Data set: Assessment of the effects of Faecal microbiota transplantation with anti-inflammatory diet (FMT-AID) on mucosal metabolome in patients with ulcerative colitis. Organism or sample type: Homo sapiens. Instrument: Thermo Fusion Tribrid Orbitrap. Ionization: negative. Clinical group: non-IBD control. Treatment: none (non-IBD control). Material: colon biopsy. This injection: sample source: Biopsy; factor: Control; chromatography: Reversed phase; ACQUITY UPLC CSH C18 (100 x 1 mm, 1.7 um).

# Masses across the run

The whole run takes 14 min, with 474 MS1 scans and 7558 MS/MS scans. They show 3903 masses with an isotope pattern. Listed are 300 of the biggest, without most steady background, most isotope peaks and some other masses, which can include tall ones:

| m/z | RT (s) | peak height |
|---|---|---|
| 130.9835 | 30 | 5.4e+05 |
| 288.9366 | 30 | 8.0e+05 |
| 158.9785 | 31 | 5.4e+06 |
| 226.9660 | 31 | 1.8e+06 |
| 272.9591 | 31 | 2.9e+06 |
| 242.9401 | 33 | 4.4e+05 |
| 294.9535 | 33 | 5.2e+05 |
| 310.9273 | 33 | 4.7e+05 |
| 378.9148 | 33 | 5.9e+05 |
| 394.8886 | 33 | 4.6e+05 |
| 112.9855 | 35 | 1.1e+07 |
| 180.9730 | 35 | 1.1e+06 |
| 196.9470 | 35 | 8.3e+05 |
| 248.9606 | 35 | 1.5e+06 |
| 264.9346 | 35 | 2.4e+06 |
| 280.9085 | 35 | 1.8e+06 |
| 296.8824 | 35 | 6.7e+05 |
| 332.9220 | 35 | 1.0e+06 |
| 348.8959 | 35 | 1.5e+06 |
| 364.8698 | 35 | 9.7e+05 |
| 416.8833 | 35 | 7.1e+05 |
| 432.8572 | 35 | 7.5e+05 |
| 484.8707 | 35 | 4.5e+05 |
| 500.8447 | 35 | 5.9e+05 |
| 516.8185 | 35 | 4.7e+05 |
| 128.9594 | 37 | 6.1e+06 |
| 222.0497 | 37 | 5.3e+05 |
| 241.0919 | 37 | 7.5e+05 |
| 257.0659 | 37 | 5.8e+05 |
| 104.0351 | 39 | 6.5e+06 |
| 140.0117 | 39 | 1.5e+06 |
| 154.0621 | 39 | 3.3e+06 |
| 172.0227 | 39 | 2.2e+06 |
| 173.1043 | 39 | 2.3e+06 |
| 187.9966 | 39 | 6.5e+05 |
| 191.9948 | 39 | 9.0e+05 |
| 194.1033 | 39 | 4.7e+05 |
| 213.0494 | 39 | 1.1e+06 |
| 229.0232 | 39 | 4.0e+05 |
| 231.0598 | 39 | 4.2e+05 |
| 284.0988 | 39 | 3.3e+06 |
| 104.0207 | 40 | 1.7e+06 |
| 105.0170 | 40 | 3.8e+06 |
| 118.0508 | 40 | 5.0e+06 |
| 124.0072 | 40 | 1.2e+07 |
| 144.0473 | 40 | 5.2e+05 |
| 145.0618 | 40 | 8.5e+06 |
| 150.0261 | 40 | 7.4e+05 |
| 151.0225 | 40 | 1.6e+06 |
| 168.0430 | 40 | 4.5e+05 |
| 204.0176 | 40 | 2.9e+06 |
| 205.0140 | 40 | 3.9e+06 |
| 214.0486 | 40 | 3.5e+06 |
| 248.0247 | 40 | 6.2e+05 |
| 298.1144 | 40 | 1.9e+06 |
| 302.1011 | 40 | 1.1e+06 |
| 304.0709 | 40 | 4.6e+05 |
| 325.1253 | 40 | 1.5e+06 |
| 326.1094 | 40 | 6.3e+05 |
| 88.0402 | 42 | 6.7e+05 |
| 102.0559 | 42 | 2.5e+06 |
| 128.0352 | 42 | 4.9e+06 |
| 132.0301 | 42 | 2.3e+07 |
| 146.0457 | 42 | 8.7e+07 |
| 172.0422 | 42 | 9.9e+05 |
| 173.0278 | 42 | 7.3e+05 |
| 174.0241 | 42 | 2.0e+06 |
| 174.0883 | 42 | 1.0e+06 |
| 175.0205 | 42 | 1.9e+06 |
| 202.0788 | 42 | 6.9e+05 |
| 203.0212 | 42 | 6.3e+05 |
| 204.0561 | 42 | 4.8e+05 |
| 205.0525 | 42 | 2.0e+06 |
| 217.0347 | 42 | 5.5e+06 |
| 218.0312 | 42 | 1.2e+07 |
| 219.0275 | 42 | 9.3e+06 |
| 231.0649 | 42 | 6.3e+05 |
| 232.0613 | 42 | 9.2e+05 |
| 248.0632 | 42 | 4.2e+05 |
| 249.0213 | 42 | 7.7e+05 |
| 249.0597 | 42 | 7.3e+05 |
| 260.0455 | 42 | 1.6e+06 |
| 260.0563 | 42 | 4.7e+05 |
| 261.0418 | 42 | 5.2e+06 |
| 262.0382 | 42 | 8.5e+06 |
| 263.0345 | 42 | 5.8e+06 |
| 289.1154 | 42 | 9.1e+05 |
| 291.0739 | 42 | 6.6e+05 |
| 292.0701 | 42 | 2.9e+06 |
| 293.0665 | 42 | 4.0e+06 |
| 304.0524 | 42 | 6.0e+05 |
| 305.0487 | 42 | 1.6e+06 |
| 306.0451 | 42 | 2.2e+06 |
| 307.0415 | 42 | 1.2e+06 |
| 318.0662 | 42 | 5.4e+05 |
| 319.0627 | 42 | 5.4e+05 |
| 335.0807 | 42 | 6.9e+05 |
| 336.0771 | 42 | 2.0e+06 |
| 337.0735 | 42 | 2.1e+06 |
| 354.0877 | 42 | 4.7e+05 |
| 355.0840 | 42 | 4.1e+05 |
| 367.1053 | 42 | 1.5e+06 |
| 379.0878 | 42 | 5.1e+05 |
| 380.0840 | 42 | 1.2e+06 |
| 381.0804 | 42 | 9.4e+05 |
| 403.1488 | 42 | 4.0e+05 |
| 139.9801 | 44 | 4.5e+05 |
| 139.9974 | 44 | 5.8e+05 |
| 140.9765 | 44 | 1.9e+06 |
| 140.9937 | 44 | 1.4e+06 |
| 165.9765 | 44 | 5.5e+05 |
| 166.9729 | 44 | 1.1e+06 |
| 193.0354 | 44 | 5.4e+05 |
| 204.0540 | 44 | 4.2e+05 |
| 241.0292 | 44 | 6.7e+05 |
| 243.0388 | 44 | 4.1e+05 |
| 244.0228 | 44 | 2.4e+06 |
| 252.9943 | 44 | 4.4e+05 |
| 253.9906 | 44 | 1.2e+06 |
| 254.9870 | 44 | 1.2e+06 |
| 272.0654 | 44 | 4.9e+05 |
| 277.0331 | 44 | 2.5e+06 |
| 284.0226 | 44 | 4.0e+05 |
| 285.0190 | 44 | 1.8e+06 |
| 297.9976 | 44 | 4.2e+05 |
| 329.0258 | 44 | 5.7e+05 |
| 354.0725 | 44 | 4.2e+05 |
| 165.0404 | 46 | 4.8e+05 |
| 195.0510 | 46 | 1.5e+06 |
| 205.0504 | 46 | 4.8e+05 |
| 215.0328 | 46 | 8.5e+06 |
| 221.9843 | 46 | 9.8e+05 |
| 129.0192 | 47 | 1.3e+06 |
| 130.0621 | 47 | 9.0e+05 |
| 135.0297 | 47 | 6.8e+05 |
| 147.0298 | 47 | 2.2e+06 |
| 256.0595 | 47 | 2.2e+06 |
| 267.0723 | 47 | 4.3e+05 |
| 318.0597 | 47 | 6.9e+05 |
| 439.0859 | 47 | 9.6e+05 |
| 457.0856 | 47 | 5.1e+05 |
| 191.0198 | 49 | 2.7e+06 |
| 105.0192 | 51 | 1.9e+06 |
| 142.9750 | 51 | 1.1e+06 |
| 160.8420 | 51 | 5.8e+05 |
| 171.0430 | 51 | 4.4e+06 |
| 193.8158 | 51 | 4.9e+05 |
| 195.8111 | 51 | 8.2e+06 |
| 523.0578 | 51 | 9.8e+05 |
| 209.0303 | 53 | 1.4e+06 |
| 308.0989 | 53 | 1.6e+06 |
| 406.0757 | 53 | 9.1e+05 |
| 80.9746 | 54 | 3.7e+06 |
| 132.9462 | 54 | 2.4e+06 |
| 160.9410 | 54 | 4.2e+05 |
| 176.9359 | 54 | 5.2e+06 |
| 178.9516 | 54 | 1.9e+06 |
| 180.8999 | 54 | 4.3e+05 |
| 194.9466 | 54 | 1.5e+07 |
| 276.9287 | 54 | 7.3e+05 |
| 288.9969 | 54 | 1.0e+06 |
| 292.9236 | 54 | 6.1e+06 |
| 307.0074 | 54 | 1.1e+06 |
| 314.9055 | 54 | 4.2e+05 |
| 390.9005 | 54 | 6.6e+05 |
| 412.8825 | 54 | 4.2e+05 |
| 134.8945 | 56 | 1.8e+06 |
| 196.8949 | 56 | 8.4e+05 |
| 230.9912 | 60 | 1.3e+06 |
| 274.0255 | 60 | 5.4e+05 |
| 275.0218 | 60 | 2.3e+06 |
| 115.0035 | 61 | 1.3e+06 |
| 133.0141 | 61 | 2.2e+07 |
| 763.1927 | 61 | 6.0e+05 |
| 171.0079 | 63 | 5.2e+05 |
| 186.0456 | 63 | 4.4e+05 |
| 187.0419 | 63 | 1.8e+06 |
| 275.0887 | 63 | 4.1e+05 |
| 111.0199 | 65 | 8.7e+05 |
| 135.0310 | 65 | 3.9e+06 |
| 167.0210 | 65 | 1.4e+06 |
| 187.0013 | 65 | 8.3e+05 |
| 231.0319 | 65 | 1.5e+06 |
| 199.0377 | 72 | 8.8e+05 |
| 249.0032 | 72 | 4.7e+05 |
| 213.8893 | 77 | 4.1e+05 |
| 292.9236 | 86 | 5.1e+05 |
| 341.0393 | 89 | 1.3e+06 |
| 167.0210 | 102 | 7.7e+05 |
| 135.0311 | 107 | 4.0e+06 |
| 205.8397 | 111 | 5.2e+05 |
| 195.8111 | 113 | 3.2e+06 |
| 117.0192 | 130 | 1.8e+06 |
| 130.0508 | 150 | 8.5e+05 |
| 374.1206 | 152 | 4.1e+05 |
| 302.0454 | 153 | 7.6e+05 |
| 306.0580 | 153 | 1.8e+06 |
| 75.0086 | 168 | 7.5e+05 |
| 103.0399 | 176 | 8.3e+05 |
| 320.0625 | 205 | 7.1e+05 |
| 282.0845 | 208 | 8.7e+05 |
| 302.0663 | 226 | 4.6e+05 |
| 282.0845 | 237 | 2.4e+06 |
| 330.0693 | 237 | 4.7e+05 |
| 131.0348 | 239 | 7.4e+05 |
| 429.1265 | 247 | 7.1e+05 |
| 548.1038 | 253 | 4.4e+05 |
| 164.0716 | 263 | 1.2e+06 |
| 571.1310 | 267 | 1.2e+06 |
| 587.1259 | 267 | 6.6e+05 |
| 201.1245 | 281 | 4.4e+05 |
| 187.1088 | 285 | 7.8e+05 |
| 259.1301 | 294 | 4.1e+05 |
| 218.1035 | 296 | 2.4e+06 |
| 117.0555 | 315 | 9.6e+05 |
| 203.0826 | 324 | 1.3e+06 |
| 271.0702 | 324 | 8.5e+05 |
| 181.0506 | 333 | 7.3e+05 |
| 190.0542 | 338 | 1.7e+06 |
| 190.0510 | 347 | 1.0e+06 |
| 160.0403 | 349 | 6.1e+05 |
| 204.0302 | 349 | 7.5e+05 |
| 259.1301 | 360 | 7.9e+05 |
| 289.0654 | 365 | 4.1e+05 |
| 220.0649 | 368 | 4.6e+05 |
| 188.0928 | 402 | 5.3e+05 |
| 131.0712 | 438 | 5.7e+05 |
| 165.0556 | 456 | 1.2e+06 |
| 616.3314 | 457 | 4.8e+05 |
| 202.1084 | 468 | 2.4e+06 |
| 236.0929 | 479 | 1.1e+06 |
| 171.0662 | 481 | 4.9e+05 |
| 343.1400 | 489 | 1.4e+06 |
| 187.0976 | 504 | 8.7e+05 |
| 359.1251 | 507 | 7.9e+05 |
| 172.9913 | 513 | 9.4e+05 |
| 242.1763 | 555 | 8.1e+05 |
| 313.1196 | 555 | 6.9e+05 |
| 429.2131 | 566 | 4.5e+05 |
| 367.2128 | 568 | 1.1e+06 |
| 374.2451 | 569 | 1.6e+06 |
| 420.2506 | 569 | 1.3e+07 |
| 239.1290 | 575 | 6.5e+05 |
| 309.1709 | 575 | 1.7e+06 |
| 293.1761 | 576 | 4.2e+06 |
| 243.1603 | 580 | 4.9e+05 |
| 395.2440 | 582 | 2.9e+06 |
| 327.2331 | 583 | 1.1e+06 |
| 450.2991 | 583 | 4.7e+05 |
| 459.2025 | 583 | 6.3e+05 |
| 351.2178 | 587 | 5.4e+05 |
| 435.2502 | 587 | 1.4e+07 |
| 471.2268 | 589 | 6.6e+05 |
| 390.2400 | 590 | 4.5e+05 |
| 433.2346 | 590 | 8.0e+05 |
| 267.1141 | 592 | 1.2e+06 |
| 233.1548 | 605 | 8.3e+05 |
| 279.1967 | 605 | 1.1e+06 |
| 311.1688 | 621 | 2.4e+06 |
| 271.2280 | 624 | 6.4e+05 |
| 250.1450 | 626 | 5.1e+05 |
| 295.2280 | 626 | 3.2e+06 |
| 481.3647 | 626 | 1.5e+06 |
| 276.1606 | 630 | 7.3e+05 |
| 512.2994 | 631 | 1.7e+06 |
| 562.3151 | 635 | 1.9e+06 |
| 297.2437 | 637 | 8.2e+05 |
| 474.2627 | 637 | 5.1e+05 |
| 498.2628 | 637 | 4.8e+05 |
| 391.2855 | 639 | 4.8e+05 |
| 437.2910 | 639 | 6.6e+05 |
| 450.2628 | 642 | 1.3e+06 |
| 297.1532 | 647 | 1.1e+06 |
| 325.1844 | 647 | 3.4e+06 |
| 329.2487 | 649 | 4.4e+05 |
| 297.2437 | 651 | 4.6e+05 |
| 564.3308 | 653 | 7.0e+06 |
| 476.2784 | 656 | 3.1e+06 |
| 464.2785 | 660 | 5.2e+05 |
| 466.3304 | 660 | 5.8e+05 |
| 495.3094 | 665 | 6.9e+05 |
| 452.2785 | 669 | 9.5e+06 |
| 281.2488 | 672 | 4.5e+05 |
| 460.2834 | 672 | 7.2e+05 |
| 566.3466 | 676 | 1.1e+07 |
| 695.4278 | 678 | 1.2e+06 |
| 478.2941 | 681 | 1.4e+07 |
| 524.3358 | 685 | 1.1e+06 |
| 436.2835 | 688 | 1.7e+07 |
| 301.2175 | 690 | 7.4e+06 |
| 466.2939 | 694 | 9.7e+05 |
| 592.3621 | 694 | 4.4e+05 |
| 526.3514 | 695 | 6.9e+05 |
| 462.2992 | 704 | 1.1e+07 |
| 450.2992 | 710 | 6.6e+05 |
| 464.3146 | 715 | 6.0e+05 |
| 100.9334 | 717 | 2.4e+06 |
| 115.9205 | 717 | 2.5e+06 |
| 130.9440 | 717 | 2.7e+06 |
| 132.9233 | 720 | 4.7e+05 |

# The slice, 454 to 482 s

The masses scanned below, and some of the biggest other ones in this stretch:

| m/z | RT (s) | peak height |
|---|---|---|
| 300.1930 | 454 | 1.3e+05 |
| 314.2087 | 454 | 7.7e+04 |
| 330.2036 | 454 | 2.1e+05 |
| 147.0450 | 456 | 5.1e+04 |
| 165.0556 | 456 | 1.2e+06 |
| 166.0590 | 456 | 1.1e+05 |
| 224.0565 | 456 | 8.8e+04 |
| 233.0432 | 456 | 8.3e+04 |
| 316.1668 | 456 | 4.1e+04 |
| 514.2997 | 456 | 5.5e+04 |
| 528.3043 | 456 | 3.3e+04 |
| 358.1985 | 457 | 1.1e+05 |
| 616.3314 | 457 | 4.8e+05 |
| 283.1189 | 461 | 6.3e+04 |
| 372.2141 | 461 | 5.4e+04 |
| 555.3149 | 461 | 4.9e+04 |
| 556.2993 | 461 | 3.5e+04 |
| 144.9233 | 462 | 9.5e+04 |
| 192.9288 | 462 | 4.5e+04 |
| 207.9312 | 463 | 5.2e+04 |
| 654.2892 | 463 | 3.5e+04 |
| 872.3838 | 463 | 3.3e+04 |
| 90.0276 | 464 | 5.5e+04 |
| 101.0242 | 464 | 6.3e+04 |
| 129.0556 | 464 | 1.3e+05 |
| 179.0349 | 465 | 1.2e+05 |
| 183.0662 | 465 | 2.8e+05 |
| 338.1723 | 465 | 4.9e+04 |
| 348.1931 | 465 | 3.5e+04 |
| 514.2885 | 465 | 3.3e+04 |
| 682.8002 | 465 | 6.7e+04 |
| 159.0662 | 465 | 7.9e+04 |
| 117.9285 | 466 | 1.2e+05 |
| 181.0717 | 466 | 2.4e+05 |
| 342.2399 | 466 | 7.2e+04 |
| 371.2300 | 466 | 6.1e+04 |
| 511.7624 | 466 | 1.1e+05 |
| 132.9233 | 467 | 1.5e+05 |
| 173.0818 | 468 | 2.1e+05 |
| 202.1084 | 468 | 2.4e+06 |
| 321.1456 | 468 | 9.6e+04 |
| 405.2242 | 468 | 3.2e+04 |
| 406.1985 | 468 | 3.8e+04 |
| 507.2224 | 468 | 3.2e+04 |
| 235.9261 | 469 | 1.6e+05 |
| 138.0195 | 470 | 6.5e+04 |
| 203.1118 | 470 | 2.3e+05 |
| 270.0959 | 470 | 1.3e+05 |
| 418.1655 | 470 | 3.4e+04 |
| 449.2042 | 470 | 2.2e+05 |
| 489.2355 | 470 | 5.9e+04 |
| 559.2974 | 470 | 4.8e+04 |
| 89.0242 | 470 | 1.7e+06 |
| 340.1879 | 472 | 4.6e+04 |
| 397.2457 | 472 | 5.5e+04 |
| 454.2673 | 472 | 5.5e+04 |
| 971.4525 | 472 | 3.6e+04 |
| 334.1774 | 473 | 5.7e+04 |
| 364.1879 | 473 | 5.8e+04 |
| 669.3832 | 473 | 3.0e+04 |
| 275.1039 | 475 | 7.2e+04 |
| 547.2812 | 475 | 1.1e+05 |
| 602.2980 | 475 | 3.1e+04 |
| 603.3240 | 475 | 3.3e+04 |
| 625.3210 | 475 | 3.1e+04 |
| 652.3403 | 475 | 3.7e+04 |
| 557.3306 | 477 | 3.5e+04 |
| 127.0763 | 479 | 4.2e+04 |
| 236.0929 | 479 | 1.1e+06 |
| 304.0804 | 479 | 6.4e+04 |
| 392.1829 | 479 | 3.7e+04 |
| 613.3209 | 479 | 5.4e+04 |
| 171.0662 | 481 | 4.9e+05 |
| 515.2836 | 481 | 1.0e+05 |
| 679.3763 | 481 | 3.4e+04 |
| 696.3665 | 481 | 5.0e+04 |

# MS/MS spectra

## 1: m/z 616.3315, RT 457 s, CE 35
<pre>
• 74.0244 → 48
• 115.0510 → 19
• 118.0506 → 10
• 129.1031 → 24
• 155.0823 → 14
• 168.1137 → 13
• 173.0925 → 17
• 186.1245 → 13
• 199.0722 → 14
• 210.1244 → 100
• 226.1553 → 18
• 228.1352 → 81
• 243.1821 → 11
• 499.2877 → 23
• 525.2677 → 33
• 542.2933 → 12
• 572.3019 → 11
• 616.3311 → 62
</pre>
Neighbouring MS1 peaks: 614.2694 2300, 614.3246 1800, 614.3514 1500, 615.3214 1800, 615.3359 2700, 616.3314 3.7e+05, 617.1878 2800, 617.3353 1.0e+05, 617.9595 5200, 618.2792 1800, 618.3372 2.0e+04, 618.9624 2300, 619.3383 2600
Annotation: Ion formula C26H46N7O10-; adduct and structure open. Likely class: Carboxylic acids and derivatives.
Assigned peaks:
  m/z 74.0244 C2H4NO2-
  m/z 115.0510 C4H7N2O2-
  m/z 118.0506 C4H8NO3-
  m/z 129.1031 C6H13N2O-
  m/z 155.0823 C7H11N2O2-
  m/z 168.1137 C8H14N3O-
  m/z 173.0925 C7H13N2O3-
  m/z 186.1245 C8H16N3O2-
  m/z 199.0722 C8H11N2O4-
  m/z 210.1244 C10H16N3O2-
  m/z 226.1553 C11H20N3O2-
  m/z 228.1352 C10H18N3O3-
  m/z 243.1821 C11H23N4O2-
  m/z 499.2877 C22H39N6O7-
  m/z 542.2933 C23H40N7O8- (loss of C3H6O2)
  m/z 572.3019 C24H42N7O9- (loss of C2H4O)
  m/z 616.3311 C26H46N7O10- (precursor)

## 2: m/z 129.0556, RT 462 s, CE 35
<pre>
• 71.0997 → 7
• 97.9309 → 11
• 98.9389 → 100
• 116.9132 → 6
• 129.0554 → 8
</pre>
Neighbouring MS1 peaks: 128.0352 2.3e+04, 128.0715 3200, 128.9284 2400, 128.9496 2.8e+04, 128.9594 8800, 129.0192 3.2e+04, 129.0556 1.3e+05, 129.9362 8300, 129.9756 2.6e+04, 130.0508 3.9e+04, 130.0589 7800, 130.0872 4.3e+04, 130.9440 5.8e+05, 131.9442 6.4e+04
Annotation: Ion formula probably C6H9O3-. Much of the strong signal is not assigned to this ion.

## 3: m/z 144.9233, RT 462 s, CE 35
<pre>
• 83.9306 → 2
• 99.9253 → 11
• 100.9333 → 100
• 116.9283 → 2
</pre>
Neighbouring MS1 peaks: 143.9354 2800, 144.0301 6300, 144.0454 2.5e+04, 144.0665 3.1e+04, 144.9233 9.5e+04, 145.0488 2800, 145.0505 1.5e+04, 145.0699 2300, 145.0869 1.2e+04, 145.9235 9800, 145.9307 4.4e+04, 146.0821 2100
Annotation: Likely inorganic or metal-containing ion.

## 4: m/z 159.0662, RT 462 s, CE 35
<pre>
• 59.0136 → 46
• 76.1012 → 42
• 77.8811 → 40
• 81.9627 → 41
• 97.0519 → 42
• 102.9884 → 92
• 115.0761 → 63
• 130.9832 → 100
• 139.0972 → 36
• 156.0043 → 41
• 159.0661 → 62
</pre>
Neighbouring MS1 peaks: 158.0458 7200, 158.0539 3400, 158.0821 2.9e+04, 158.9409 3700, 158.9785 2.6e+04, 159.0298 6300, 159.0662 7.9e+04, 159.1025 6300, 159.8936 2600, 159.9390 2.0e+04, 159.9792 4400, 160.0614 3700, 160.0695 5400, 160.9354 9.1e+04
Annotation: Ion formula probably C7H11O4-. This scan alone may not settle the call. Much of the strong signal is not assigned to this ion.

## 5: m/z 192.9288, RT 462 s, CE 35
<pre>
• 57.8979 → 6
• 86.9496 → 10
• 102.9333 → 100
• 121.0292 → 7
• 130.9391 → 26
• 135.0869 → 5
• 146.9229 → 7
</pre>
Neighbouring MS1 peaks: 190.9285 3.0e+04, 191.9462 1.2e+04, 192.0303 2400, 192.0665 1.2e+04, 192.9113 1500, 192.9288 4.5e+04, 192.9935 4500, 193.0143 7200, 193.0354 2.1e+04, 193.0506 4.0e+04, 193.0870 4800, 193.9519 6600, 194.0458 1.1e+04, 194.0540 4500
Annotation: Likely inorganic or metal-containing ion. The spectrum may be mixed.

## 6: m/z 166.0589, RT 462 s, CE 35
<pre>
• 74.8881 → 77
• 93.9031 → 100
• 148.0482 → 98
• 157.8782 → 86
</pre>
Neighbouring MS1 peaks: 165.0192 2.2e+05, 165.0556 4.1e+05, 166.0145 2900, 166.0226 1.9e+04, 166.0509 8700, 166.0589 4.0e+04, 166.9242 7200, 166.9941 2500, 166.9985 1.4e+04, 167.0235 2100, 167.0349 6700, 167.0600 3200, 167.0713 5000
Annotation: Ion formula probably C9H9O3-. The selected precursor is its M+1 isotope peak.

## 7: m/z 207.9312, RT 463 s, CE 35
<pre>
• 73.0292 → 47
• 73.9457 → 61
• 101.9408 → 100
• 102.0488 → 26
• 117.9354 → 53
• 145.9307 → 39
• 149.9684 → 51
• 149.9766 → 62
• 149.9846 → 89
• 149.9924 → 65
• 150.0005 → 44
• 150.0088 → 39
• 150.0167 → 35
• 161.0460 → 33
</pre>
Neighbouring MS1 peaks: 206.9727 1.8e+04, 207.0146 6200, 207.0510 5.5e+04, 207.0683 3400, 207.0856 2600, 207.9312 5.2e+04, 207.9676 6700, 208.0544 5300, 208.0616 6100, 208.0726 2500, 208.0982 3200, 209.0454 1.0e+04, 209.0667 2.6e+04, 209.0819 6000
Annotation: Probably not a sample metabolite as such: iron adduct ion, FeC3H4O7-. This scan alone may not settle the call.

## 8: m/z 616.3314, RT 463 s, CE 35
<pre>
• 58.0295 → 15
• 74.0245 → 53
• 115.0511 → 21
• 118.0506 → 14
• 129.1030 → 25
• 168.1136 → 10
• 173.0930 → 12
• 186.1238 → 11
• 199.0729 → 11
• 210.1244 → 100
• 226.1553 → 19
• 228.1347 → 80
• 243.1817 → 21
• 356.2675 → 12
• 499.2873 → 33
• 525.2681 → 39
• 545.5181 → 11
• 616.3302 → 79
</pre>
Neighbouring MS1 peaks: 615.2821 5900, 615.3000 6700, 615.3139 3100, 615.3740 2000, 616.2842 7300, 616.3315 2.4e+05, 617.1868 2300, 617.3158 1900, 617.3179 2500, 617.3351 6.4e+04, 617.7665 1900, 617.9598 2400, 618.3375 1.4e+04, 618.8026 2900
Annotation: Ion C26H46N7O10-, likely [M-H]- of C26H47N7O10; structure open.
Assigned peaks:
  m/z 58.0295 C2H4NO-
  m/z 74.0245 C2H4NO2-
  m/z 115.0511 C4H7N2O2-
  m/z 118.0506 C4H8NO3-
  m/z 129.1030 C6H13N2O-
  m/z 168.1136 C8H14N3O-
  m/z 173.0930 C7H13N2O3-
  m/z 186.1238 C8H16N3O2-
  m/z 210.1244 C10H16N3O2-
  m/z 226.1553 C11H20N3O2-
  m/z 228.1347 C10H18N3O3-
  m/z 243.1817 C11H23N4O2-
  m/z 499.2873 C22H39N6O7-
  m/z 616.3302 C26H46N7O10- (precursor)

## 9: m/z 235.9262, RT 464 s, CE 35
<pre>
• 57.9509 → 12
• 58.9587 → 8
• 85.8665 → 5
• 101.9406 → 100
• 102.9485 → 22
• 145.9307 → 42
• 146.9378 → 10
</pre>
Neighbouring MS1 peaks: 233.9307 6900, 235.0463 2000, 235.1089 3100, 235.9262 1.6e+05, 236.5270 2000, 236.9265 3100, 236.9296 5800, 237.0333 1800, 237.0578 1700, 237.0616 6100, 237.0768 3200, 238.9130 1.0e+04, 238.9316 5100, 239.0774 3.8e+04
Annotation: Likely inorganic or metal-containing ion.

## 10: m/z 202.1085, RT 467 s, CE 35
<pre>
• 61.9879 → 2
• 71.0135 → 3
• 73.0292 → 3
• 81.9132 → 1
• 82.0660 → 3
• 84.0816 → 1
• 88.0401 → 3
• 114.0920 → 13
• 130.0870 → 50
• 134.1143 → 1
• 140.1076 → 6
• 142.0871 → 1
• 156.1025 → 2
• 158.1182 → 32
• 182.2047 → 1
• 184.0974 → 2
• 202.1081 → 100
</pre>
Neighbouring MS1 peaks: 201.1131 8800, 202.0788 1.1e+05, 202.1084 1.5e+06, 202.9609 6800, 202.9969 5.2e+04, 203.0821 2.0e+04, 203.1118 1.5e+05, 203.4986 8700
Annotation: Ion formula C9H16NO4-; adduct and structure open. Likely class: Carboxylic acids and derivatives.
Assigned peaks:
  m/z 71.0135 C3H3O2-
  m/z 73.0292 C3H5O2-
  m/z 82.0660 C5H8N-
  m/z 88.0401 C3H6NO2-
  m/z 114.0920 C6H12NO- (loss of C3H4O3)
  m/z 130.0870 C6H12NO2- (loss of C3H4O2)
  m/z 140.1076 C8H14NO- (loss of CH2O3)
  m/z 158.1182 C8H16NO2- (loss of CO2)
  m/z 202.1081 C9H16NO4- (precursor)

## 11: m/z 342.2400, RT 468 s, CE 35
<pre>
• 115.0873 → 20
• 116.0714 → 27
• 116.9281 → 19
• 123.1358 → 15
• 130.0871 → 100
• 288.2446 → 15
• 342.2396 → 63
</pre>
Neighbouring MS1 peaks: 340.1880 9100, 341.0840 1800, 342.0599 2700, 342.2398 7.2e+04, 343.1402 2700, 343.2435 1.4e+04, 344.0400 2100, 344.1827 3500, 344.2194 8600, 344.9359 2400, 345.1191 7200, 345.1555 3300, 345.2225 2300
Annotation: Ion formula probably C17H32N3O4-.
Ranked candidates for C17H33N3O4 [M-H]-:
  Val-Ile-Ile, CCC(C)C(NC(=O)C(NC(=O)C(N)C(C)C)C(C)CC)C(=O)O (0.13)
  Ile-Val-Ile, CCC(C)C(N)C(=O)NC(C(=O)NC(C(=O)O)C(C)CC)C(C)C (0.05)
  Ile-Val-Leu, CCC(C)C(N)C(=O)NC(C(=O)NC(CC(C)C)C(=O)O)C(C)C (0.05)
  Leu-Val-Leu, CC(C)CC(N)C(=O)NC(C(=O)NC(CC(C)C)C(=O)O)C(C)C (0.04)
  something else (0.73)
Assigned peaks:
  m/z 115.0873 C5H11N2O-
  m/z 116.0714 C5H10NO2-
  m/z 130.0871 C6H12NO2-
  m/z 342.2396 C17H32N3O4- (precursor)

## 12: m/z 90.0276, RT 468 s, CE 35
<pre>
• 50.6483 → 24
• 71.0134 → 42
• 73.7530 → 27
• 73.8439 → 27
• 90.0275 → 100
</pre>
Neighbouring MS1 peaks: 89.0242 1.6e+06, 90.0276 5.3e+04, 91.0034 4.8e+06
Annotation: Ion formula probably C3H5O3-. The selected precursor is its M+1 isotope peak.

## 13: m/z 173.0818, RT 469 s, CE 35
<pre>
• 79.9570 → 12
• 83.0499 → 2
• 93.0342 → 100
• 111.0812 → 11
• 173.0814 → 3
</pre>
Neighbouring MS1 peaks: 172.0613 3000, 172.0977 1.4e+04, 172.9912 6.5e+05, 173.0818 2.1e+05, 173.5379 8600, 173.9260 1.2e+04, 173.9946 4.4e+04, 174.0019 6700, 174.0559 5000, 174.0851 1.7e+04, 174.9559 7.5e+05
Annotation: Ion formula C8H13O4-; adduct and structure open.
Ranked candidates for C7H12O2 [M+HCOO]-:
  3-Hexenyl formate, CCC=CCCOC=O (0.14)
  something else (0.86)
Assigned peaks:
  m/z 93.0342 C6H5O-
  m/z 111.0812 C7H11O- (loss of CH2O3)
  m/z 173.0814 C8H13O4- (precursor)

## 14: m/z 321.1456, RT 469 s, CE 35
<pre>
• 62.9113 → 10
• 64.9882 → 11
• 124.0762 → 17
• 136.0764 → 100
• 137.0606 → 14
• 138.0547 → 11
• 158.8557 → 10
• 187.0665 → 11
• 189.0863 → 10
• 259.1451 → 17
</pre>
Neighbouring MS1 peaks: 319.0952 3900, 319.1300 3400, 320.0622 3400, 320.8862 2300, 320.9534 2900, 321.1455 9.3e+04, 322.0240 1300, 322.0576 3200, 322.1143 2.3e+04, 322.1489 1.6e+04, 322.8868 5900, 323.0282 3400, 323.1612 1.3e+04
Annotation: Ion C16H21N2O5-, likely [M-H]- of C16H22N2O5; structure open.
Assigned peaks:
  m/z 124.0762 C7H10NO-
  m/z 136.0764 C8H10NO-
  m/z 137.0606 C8H9O2-
  m/z 259.1451 C15H19N2O2- (loss of CH2O3)

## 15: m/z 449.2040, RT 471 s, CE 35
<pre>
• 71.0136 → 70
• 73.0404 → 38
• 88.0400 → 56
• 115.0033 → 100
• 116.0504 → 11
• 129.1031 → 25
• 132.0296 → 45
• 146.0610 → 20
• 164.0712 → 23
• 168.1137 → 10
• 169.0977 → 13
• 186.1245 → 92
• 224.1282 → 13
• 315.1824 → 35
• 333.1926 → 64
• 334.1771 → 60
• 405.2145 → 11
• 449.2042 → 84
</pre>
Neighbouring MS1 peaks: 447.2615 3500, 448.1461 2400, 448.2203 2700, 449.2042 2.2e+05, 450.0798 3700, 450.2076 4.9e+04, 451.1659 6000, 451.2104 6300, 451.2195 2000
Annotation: Ion C21H29N4O7-, likely [M-H]- of C21H30N4O7; structure open. Likely class: Polypeptides.
Assigned peaks:
  m/z 71.0136 C3H3O2-
  m/z 73.0404 C2H5N2O-
  m/z 88.0400 C3H6NO2-
  m/z 115.0033 C4H3O4-
  m/z 116.0504 C8H6N-
  m/z 129.1031 C6H13N2O-
  m/z 132.0296 C4H6NO4-
  m/z 146.0610 C9H8NO-
  m/z 164.0712 C9H10NO2-
  m/z 168.1137 C8H14N3O-
  m/z 169.0977 C8H13N2O2-
  m/z 186.1245 C8H16N3O2-
  m/z 224.1282 C12H18NO3-
  m/z 315.1824 C17H23N4O2-
  m/z 333.1926 C17H25N4O3-
  m/z 334.1771 C17H24N3O4-
  m/z 405.2145 C20H29N4O5- (loss of CO2)
  m/z 449.2042 C21H29N4O7- (precursor)

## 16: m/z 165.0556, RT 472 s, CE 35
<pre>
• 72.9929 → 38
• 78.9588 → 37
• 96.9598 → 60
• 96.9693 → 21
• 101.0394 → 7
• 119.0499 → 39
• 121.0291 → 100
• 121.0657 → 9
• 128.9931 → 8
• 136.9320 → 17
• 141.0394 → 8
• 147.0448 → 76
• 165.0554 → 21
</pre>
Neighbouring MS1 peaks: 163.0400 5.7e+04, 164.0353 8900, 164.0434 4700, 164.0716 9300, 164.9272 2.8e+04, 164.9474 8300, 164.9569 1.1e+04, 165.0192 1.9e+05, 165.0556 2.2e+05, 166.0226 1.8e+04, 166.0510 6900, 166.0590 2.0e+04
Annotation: Ion formula C9H9O3-; adduct and structure open. Likely class: Phenylpropanoic acids.
Assigned peaks:
  m/z 72.9929 C2HO3- (loss of C7H8)
  m/z 101.0394 C8H5- (loss of CH2O2 + H2O)
  m/z 119.0499 C8H7O- (loss of CH2O2)
  m/z 121.0291 C7H5O2- (loss of C2H4O)
  m/z 121.0657 C8H9O- (loss of CO2)
  m/z 147.0448 C9H7O2- (loss of H2O)
  m/z 165.0554 C9H9O3- (precursor)

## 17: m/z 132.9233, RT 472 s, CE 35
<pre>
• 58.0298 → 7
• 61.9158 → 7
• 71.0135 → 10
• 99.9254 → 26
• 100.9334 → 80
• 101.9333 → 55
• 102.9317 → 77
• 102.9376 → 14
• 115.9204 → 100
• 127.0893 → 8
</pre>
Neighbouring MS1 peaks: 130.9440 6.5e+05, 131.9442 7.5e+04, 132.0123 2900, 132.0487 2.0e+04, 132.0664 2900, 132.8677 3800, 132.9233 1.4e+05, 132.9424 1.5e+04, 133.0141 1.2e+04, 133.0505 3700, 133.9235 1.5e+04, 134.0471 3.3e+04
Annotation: Likely inorganic or metal-containing ion.

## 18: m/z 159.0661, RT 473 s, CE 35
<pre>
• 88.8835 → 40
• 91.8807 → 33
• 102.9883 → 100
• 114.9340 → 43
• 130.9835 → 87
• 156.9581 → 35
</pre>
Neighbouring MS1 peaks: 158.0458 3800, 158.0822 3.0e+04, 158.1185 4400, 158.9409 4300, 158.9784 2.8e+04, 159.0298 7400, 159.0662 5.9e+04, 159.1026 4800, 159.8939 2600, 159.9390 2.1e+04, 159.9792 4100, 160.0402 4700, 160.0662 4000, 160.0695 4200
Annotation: Ion formula probably C7H11O4-. This scan alone may not settle the call. Much of the strong signal is not assigned to this ion.

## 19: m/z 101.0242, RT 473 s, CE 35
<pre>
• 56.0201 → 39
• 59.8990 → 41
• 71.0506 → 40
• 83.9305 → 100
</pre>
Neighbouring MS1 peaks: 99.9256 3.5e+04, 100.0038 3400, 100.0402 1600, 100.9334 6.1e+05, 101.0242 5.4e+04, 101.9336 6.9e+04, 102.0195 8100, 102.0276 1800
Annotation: Ion formula probably C4H5O3-. Possibly formed in the source. The spectrum may be mixed.

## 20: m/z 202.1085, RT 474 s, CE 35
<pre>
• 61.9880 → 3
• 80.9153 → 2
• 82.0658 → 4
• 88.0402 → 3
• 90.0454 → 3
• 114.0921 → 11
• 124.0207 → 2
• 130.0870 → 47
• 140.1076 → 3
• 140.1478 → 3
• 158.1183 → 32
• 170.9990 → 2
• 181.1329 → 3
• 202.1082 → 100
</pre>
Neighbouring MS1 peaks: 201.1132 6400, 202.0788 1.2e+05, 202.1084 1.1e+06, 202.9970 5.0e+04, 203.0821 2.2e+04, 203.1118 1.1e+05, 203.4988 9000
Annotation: Ion C9H16NO4-, likely [M-H]- of C9H17NO4; structure open. Likely class: Carboxylic acids and derivatives.
Ranked candidates for C9H17NO4 [M-H]-:
  N-Lactoyl-leucine (N-Lac-Leu), CC(C)CC(NC(=O)C(C)O)C(=O)O (0.24)
  N-Lactoyl-isoleucine (N-Lac-Ile), CCC(C)C(NC(=O)C(C)O)C(=O)O (in silico) (0.04)
  something else (0.72)
Assigned peaks:
  m/z 82.0658 C5H8N-
  m/z 88.0402 C3H6NO2-
  m/z 114.0921 C6H12NO- (loss of C3H4O3)
  m/z 130.0870 C6H12NO2- (loss of C3H4O2)
  m/z 140.1076 C8H14NO- (loss of CH2O3)
  m/z 158.1183 C8H16NO2- (loss of CO2)
  m/z 202.1082 C9H16NO4- (precursor)

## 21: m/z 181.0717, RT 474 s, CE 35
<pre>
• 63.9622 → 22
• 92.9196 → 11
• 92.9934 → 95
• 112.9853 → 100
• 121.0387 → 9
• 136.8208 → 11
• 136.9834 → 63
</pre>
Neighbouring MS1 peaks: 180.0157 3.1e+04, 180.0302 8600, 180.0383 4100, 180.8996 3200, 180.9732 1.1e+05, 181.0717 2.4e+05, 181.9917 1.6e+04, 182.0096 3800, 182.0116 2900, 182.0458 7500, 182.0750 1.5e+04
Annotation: Ion formula probably C6H13O6-. Much of the strong signal is not assigned to this ion.

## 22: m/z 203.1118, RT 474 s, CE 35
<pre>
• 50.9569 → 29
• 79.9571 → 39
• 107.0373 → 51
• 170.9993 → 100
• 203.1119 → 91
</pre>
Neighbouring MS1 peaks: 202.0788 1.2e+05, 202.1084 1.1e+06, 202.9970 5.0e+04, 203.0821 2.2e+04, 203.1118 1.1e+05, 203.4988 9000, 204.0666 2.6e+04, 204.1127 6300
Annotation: Ion formula C9H16NO4-; adduct and structure open. The selected precursor is its M+1 isotope peak.

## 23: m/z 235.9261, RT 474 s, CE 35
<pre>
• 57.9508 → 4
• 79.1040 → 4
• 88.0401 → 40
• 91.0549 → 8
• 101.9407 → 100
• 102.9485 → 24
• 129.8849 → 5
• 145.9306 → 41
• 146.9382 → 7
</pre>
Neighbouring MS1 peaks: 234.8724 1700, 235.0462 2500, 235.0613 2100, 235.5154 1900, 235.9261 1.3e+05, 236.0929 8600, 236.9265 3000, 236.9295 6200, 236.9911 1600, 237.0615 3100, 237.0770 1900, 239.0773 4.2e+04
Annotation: Likely inorganic or metal-containing ion.

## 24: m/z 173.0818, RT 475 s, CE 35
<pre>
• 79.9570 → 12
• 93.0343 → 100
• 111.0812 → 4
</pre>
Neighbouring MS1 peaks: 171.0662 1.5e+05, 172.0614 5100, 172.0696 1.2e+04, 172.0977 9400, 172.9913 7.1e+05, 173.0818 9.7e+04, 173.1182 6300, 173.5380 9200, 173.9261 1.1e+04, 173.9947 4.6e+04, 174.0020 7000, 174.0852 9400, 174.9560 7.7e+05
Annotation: Ion formula C8H13O4-; adduct and structure open.
Ranked candidates for C7H12O2 [M+HCOO]-:
  3-Hexenyl formate, CCC=CCCOC=O (0.14)
  something else (0.86)
Assigned peaks:
  m/z 93.0343 C6H5O-

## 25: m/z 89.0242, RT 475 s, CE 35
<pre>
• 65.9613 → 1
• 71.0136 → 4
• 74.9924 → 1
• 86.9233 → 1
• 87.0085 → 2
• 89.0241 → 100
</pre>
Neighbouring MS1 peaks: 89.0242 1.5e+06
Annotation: Ion C3H5O3-, likely [M-H]- of C3H6O3; structure open.

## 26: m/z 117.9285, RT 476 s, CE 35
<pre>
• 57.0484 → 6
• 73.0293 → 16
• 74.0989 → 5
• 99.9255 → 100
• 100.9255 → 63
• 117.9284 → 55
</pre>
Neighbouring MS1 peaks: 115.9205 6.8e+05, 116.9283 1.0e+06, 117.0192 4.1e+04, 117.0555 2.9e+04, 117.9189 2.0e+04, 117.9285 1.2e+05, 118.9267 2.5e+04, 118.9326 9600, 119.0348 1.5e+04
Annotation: Likely inorganic or metal-containing ion.

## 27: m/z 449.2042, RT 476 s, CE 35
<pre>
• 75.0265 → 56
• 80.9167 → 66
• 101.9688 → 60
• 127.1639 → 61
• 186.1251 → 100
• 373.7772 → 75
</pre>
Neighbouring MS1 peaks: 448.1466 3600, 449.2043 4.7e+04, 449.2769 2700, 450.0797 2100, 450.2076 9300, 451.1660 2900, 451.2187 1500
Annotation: Ion formula C21H29N4O7-; adduct and structure open. This scan alone may not settle the call. Much of the strong signal is not assigned to this ion.

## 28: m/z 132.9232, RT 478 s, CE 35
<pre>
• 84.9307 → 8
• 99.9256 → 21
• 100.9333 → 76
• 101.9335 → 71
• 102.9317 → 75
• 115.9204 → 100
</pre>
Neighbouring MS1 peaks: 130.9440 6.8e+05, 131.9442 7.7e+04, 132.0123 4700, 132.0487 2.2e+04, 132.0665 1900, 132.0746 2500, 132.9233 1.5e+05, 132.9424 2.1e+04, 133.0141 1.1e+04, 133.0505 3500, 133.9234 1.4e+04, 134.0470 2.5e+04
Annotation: Likely inorganic or metal-containing ion.

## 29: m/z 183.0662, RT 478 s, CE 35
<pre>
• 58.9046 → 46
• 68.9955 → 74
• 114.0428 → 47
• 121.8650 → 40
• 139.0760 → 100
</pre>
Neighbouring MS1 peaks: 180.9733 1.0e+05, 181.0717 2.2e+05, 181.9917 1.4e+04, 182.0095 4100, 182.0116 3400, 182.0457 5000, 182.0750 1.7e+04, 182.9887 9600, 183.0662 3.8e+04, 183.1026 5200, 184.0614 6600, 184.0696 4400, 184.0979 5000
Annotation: Ion C9H11O4-, likely [M-H]- of C9H12O4; structure open. Much of the strong signal is not assigned to this ion.

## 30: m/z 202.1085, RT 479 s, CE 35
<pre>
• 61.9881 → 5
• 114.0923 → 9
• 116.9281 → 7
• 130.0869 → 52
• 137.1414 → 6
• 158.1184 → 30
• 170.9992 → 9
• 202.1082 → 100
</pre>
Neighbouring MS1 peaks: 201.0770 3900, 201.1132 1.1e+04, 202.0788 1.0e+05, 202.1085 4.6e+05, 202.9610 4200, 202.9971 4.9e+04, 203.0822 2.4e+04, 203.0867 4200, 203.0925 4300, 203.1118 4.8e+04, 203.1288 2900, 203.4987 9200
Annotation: Ion formula C9H16NO4-; adduct and structure open. Likely class: Carboxylic acids and derivatives.
Assigned peaks:
  m/z 114.0923 C6H12NO- (loss of C3H4O3)
  m/z 130.0869 C6H12NO2- (loss of C3H4O2)
  m/z 158.1184 C8H16NO2- (loss of CO2)
  m/z 202.1082 C9H16NO4- (precursor)

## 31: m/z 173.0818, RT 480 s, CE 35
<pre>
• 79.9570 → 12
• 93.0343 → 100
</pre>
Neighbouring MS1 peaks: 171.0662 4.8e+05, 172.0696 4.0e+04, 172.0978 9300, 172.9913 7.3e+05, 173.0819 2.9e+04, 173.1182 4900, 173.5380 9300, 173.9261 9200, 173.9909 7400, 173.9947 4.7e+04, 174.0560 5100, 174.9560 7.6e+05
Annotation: Ion formula C8H13O4-; adduct and structure open. This scan alone may not settle the call. The spectrum may be mixed.
Assigned peaks:
  m/z 93.0343 C6H5O-

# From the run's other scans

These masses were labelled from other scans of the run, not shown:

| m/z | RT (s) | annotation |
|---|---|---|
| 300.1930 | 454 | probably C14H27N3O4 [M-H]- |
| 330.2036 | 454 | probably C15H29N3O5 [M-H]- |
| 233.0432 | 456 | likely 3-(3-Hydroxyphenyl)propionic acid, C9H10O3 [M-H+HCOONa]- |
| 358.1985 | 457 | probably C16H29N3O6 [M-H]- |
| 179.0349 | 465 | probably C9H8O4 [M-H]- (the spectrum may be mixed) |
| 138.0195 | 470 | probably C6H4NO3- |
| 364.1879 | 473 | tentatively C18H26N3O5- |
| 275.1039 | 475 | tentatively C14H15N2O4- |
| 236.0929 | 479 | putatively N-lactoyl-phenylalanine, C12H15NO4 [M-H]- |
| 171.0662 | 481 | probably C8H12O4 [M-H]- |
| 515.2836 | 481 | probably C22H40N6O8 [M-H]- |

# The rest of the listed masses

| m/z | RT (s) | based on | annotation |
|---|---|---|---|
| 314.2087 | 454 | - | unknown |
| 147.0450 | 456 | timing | probably [M-H-H2O]- of the molecule that gives 233.0432 (likely 3-(3-Hydroxyphenyl)propionic acid) |
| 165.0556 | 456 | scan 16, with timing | probably [M-H]- of the molecule that gives 233.0432 (likely 3-(3-Hydroxyphenyl)propionic acid) |
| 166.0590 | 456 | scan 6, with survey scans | probably an isotope peak of 165.0556 |
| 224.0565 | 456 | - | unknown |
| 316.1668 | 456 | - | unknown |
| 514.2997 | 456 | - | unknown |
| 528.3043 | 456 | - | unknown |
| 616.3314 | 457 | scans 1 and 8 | probably C26H47N7O10 [M-H]- |
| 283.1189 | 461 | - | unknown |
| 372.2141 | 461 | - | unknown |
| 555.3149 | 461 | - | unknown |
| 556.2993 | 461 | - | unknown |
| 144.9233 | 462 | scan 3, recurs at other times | probably an inorganic or metal-containing ion (perhaps background, or a peak's tail) |
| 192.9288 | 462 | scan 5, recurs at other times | probably an inorganic or metal-containing ion (perhaps background, or a peak's tail) |
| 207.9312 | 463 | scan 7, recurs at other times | probably an iron adduct ion (perhaps background, or a peak's tail) |
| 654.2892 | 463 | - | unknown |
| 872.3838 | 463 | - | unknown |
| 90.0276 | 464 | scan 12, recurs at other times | perhaps an isotope peak of C3H5O3- (perhaps background, or a peak's tail) |
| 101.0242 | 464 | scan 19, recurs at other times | tentatively C4H5O3- (the spectrum may be mixed) (perhaps background, or a peak's tail) |
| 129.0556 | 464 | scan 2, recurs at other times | tentatively C6H9O3- (the spectrum may be mixed) (perhaps background, or a peak's tail) |
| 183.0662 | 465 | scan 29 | probably C9H12O4 [M-H]- (the spectrum may be mixed) |
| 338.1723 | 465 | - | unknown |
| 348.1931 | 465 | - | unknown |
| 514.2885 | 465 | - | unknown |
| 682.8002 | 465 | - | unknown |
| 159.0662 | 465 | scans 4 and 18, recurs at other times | tentatively C7H11O4- (the spectrum may be mixed) (perhaps background, or a peak's tail) |
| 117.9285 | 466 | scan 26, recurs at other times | probably an inorganic or metal-containing ion (perhaps background, or a peak's tail) |
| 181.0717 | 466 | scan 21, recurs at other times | tentatively C6H13O6- (the spectrum may be mixed) (perhaps background, or a peak's tail) |
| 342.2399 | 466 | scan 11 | tentatively C17H32N3O4- |
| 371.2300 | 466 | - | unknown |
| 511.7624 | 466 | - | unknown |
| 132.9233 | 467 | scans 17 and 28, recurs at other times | probably an inorganic or metal-containing ion (perhaps background, or a peak's tail) |
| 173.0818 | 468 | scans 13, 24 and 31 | C8H13O4- |
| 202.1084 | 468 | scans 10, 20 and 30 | probably C9H17NO4 [M-H]- |
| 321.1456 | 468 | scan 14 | probably C16H22N2O5 [M-H]- |
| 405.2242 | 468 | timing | probably [2M-H]- of the molecule that gives 202.1084 (C9H17NO4) |
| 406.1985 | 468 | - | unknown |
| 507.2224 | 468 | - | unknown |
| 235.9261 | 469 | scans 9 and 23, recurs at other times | probably an inorganic or metal-containing ion (perhaps background, or a peak's tail) |
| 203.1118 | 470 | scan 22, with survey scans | probably an isotope peak of 202.1084 |
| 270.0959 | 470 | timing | probably [M-H+HCOONa]- of the molecule that gives 202.1084 (C9H17NO4) |
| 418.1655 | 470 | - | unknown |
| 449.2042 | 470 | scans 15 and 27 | probably C21H30N4O7 [M-H]- |
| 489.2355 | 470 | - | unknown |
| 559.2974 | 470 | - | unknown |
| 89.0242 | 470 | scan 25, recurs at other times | probably C3H6O3 [M-H]- (perhaps background, or a peak's tail) |
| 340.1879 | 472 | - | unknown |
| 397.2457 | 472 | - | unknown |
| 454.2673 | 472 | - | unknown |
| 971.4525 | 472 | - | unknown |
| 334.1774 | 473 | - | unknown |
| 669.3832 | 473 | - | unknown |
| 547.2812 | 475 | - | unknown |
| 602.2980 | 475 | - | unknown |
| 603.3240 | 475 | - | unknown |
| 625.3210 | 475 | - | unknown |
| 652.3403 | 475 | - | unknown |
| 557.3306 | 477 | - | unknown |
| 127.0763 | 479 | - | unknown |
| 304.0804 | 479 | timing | probably [M-H+HCOONa]- of the molecule that gives 236.0929 (putatively N-lactoyl-phenylalanine) |
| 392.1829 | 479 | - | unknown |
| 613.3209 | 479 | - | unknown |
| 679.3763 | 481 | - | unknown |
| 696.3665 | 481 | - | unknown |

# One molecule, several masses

- At 456 s, 3 masses probably come from one molecule, likely 3-(3-Hydroxyphenyl)propionic acid (C9H10O3): 233.0432 [M-H+HCOONa]-, 165.0556 [M-H]- and 147.0450 [M-H-H2O]-.
- At 468 s, 3 masses probably come from one molecule, C9H17NO4: 202.1084 [M-H]-, 270.0959 [M-H+HCOONa]- and 405.2242 [2M-H]-.
- At 479 s, 2 masses probably come from one molecule, putatively N-lactoyl-phenylalanine (C12H15NO4): 236.0929 [M-H]- and 304.0804 [M-H+HCOONa]-.